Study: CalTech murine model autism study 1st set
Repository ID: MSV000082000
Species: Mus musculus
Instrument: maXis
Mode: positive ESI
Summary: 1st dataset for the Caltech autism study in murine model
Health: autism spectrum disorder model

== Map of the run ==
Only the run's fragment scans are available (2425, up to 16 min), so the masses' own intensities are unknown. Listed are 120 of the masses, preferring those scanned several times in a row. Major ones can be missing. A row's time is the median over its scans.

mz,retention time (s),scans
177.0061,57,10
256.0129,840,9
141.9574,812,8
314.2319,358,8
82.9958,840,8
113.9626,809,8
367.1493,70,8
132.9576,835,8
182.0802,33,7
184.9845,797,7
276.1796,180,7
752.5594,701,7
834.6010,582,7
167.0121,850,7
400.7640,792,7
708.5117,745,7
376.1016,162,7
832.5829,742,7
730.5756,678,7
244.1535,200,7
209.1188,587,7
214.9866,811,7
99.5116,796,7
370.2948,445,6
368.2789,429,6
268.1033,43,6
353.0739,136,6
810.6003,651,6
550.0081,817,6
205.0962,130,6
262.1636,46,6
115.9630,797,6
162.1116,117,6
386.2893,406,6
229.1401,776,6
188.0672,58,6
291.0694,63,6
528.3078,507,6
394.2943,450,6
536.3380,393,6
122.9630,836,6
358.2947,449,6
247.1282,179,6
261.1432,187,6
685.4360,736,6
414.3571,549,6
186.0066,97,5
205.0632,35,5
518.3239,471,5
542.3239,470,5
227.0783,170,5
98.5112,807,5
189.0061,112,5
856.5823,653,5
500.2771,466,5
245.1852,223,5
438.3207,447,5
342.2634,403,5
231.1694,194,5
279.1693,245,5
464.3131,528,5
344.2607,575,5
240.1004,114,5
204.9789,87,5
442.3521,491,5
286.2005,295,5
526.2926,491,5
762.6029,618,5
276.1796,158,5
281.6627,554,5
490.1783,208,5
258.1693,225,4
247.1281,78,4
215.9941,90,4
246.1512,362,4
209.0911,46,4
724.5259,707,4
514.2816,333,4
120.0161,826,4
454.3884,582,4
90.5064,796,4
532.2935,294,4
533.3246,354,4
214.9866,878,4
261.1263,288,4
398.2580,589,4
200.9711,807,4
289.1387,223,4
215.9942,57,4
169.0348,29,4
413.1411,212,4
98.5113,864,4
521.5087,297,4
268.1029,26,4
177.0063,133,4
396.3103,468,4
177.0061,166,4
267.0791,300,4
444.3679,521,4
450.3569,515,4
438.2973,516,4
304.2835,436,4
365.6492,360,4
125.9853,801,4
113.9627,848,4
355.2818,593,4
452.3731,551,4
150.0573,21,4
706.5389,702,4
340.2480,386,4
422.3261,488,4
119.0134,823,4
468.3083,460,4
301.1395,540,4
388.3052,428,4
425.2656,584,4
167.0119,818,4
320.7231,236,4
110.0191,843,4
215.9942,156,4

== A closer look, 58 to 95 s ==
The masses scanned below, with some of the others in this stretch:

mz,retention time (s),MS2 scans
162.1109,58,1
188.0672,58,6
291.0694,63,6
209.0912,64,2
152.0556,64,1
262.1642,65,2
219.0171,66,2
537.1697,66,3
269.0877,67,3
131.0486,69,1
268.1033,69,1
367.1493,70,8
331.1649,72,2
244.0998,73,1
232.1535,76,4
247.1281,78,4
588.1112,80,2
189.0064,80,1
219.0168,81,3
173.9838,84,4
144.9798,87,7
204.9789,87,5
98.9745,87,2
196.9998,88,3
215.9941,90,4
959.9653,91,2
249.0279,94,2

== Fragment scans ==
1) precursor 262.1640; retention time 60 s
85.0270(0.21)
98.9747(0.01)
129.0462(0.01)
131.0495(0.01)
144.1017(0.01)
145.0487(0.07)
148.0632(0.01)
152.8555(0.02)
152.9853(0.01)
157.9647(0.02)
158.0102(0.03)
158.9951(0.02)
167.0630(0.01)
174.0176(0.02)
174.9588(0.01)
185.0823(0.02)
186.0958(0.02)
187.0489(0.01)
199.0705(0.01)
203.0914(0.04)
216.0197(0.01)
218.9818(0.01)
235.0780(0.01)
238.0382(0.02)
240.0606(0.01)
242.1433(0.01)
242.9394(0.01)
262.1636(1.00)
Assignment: Level 3: CAR 5:0;O | C12H23NO5 | [M+H]+. The places of the oxygens and of any double bond are not determined.
Peaks:
- m/z 262.1636 C12H24NO5+ precursor
- m/z 203.0914 C9H15O5+ (C3H9N lost)
- m/z 145.0487 C6H9O4+
- m/z 144.1017 C7H14NO2+
- m/z 131.0495 C9H7O+
- m/z 85.0270 C4H5O2+

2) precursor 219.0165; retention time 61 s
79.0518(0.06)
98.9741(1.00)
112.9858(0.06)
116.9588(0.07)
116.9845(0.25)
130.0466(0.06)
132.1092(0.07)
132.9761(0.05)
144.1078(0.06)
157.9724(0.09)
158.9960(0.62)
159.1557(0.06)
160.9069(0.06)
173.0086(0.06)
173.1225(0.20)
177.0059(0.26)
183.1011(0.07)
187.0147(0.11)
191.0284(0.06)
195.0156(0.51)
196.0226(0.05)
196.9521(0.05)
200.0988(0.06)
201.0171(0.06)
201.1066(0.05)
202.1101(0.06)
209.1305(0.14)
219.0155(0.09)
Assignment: Reads as metal adduct ion.

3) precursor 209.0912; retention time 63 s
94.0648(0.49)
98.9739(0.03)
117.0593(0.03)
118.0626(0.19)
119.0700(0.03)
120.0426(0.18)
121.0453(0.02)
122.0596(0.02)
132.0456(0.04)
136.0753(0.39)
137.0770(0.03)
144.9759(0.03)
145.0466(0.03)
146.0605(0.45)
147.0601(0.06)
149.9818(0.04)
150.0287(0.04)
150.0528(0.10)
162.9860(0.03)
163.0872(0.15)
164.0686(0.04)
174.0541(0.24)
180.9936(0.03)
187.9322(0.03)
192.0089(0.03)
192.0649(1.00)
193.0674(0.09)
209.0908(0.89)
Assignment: C10H12N2O3, [M+H]+: Kynurenine or an isomer (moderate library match). Nc1ccccc1C(=O)CC(N)C(=O)O.
Peaks:
- m/z 209.0908 C10H13N2O3+ precursor
- m/z 192.0649 C10H10NO3+ (NH3 lost)
- m/z 174.0541 C10H8NO2+ (H2O + NH3 lost)
- m/z 164.0686 C9H10NO2+ (CH3NO lost)
- m/z 163.0872 C9H11N2O+ (CH2O2 lost)
- m/z 150.0528 C8H8NO2+ (C2H5NO lost)
- m/z 146.0605 C9H8NO+ (CH5NO2 lost)
- m/z 136.0753 C8H10NO+ (C2H3NO2 lost)
- m/z 120.0426 C7H6NO+ (C3H7NO2 lost)
- m/z 94.0648 C6H8N+

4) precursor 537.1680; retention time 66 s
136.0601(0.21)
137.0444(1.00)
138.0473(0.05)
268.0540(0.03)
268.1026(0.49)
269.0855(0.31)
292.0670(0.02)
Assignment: Composition C20H25N8O10+; not identified further. Likely class: Purine nucleosides.

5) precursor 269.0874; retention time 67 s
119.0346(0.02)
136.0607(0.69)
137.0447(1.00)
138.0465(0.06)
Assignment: [M+H]+ of C10H12N4O5: Inosine, O=c1nc[nH]c2c1ncn2C1OC(CO)C(O)C1O. Likely class: Purine nucleosides.
Possible structures for C10H12N4O5 [M+H]+ (probability):
- Inosine, O=c1nc[nH]c2c1ncn2C1OC(CO)C(O)C1O (0.91)
- something else (0.09)
Peaks:
- m/z 137.0447 C5H5N4O+ from *n1cnc2c(=O)nc[nH]c21
- m/z 136.0607 C4H10NO4+

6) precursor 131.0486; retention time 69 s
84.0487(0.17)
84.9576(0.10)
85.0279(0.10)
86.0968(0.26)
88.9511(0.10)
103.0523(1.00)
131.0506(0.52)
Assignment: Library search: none. No confident formula. Losses from the precursor: CO to 103.0523.

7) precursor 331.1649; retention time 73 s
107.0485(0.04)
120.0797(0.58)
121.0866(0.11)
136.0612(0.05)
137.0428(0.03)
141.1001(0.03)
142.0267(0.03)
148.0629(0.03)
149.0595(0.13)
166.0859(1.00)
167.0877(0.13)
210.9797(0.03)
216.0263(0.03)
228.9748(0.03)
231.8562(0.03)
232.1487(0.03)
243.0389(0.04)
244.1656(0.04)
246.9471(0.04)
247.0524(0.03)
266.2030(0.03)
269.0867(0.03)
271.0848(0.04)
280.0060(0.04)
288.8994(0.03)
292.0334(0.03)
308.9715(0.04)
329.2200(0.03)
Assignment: Composition C18H23N2O4+; not identified further. Likely class: Carboxylic acids and derivatives.
Peaks:
- m/z 166.0859 C9H12NO2+
- m/z 149.0595 C9H9O2+
- m/z 136.0612 C4H10NO4+
- m/z 121.0866 C5H13O3+
- m/z 120.0797 C8H10N+
- m/z 107.0485 C7H7O+

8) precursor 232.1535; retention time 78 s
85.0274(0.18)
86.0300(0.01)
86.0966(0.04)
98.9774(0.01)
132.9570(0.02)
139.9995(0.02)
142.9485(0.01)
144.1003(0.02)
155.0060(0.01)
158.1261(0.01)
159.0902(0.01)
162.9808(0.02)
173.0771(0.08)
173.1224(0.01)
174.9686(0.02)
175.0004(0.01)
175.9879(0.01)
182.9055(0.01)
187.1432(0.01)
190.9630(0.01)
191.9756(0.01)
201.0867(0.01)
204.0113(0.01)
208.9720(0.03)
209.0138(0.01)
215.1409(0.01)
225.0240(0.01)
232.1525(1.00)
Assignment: Composition C11H22NO4+; not identified further.
Peaks:
- m/z 232.1525 C11H22NO4+ precursor
- m/z 144.1003 C7H14NO2+ (C4H8O2 lost)
- m/z 86.0966 C5H12N+
- m/z 85.0274 C4H5O2+

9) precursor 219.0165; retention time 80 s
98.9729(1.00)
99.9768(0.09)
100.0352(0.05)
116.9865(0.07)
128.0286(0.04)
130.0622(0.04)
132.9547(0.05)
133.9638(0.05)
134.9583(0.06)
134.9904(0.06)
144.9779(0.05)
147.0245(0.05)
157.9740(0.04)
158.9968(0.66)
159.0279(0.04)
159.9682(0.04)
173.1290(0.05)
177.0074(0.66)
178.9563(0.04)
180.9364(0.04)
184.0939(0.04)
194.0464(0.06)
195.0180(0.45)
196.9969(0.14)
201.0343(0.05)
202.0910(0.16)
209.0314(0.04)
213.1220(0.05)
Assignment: Reads as metal adduct ion.

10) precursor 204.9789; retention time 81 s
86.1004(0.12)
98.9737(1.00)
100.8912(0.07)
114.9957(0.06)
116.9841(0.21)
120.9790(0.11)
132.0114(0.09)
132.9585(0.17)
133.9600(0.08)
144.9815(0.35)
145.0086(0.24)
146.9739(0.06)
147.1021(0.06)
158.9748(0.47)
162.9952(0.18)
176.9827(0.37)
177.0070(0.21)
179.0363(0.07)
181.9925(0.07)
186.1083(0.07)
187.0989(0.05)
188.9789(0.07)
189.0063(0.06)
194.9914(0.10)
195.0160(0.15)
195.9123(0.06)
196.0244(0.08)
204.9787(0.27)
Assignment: Reads as inorganic or metal-containing ion. A better scan would help confirm this.

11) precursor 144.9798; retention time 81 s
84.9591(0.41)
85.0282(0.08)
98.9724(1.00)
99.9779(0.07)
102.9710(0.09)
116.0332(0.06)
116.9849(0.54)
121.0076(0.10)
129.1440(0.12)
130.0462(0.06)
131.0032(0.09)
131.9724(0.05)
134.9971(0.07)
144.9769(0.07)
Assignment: Reads as inorganic or metal-containing ion.

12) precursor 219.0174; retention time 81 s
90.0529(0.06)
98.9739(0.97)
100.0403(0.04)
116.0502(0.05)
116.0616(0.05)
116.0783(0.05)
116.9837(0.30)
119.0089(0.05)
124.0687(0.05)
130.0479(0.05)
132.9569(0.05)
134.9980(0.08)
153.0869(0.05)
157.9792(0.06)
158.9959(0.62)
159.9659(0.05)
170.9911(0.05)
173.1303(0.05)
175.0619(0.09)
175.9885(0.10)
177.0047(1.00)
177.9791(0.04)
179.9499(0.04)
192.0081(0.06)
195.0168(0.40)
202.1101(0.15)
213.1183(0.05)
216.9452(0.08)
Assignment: Reads as metal adduct ion.

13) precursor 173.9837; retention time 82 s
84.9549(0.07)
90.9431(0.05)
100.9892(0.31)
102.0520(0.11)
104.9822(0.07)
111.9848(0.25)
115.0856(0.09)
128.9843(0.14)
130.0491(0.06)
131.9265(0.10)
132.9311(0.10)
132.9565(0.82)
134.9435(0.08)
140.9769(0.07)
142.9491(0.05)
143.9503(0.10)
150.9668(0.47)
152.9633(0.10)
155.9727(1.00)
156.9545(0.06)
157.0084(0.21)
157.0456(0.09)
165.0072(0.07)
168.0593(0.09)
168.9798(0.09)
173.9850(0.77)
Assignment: Reads as inorganic or metal-containing ion.

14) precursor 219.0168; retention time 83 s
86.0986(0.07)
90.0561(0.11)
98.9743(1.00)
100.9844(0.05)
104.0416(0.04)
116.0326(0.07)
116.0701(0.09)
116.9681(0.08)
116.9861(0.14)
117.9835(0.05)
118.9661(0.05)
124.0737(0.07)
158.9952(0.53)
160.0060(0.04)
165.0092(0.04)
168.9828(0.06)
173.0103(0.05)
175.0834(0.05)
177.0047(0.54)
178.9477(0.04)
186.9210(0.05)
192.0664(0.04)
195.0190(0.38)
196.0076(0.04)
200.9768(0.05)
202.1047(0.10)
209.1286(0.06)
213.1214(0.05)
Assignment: Reads as metal adduct ion.

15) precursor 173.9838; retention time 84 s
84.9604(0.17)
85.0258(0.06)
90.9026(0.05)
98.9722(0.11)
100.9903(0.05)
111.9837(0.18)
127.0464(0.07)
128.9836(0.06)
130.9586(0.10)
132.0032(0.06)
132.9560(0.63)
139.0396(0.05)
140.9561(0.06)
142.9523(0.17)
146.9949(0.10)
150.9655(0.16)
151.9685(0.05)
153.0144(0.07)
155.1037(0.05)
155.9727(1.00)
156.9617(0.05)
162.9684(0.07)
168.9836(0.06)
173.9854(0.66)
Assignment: Reads as inorganic or metal-containing ion.

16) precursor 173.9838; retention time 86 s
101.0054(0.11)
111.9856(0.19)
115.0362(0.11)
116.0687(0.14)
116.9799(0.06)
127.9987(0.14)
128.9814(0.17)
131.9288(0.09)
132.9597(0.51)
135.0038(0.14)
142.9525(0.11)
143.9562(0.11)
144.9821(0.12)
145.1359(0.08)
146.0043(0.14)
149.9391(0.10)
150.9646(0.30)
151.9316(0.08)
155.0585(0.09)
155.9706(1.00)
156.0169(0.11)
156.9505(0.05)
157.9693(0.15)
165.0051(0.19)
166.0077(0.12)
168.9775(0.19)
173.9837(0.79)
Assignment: Ion formula probably C5H4NO4S+. A better scan would help confirm this.

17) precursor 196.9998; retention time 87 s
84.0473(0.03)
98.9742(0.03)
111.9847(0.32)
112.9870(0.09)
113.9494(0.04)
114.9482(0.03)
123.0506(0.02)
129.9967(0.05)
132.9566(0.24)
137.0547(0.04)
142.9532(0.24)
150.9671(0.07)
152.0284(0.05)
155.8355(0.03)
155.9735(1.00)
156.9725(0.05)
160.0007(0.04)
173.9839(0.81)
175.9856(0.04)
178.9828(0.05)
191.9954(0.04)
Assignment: Reads as inorganic or metal-containing ion.

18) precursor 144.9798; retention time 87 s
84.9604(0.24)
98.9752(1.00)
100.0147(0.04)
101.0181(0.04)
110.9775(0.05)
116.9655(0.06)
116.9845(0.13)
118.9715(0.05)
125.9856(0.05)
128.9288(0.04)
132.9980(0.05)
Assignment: Reads as inorganic or metal-containing ion.

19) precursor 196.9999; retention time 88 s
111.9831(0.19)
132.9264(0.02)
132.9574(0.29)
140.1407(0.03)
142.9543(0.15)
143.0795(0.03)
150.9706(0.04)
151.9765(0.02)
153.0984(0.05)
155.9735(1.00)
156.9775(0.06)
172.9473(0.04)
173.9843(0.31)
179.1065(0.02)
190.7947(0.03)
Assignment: Reads as inorganic or metal-containing ion.

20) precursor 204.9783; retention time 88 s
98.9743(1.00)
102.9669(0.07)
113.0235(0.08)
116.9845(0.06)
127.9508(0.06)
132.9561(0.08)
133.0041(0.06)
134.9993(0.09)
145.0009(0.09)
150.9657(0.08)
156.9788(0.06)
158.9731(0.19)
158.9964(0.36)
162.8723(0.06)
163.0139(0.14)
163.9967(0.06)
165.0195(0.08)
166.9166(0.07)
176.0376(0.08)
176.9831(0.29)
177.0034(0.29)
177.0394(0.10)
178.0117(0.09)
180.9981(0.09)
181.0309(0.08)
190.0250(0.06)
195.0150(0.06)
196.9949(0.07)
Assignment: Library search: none. No confident formula. Losses from the precursor: CO to 176.9831, CH2O2 to 158.9731. By mass alone: 113.0235 C5H5O3+.

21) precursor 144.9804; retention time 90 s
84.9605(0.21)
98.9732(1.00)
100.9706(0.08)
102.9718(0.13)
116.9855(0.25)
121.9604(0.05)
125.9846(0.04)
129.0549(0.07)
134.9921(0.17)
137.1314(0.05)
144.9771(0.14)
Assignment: Reads as inorganic or metal-containing ion.

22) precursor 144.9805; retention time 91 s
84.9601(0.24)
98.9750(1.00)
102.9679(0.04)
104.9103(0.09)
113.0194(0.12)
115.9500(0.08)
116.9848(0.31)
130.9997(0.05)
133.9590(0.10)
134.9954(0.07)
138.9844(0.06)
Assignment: Reads as inorganic or metal-containing ion.

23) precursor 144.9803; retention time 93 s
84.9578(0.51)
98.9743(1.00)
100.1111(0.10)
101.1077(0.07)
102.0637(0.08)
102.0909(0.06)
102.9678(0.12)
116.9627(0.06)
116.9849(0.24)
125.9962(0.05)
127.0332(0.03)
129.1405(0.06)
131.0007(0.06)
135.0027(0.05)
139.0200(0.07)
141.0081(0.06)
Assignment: Reads as inorganic or metal-containing ion.

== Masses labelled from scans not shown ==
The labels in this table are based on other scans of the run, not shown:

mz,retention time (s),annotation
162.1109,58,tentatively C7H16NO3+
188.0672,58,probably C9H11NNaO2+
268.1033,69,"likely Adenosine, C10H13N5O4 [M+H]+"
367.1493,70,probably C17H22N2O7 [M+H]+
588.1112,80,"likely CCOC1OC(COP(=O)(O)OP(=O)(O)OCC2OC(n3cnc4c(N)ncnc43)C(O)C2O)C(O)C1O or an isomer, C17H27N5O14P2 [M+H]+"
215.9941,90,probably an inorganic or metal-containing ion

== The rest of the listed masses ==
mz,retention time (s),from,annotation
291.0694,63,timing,probably [M+Na]+ of the molecule that gives 269.0877 (Inosine)
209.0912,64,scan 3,"tentatively Kynurenine or an isomer, C10H12N2O3 [M+H]+"
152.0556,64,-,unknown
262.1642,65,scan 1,"CAR 5:0;O, C12H23NO5 [M+H]+"
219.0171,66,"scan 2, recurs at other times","probably a metal adduct ion (perhaps background, or a peak's tail)"
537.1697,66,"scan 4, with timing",probably [2M+H]+ of the molecule that gives 269.0877 (Inosine)
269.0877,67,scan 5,"Inosine, C10H12N4O5 [M+H]+"
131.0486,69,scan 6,unknown
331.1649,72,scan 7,C18H23N2O4+
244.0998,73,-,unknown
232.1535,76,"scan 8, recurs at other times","C11H22NO4+ (perhaps background, or a peak's tail)"
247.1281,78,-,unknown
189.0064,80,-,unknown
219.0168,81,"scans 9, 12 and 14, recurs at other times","probably a metal adduct ion (perhaps background, or a peak's tail)"
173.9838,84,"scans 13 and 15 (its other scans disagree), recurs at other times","probably an inorganic or metal-containing ion (perhaps background, or a peak's tail)"
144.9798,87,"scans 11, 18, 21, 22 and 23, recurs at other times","probably an inorganic or metal-containing ion (perhaps background, or a peak's tail)"
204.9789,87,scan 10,probably an inorganic or metal-containing ion
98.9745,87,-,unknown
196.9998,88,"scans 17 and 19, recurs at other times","probably an inorganic or metal-containing ion (perhaps background, or a peak's tail)"
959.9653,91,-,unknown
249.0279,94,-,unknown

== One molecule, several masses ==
- At 67 s, 3 masses probably come from one molecule, Inosine (C10H12N4O5): 269.0877 [M+H]+, 291.0694 [M+Na]+ and 537.1697 [2M+H]+.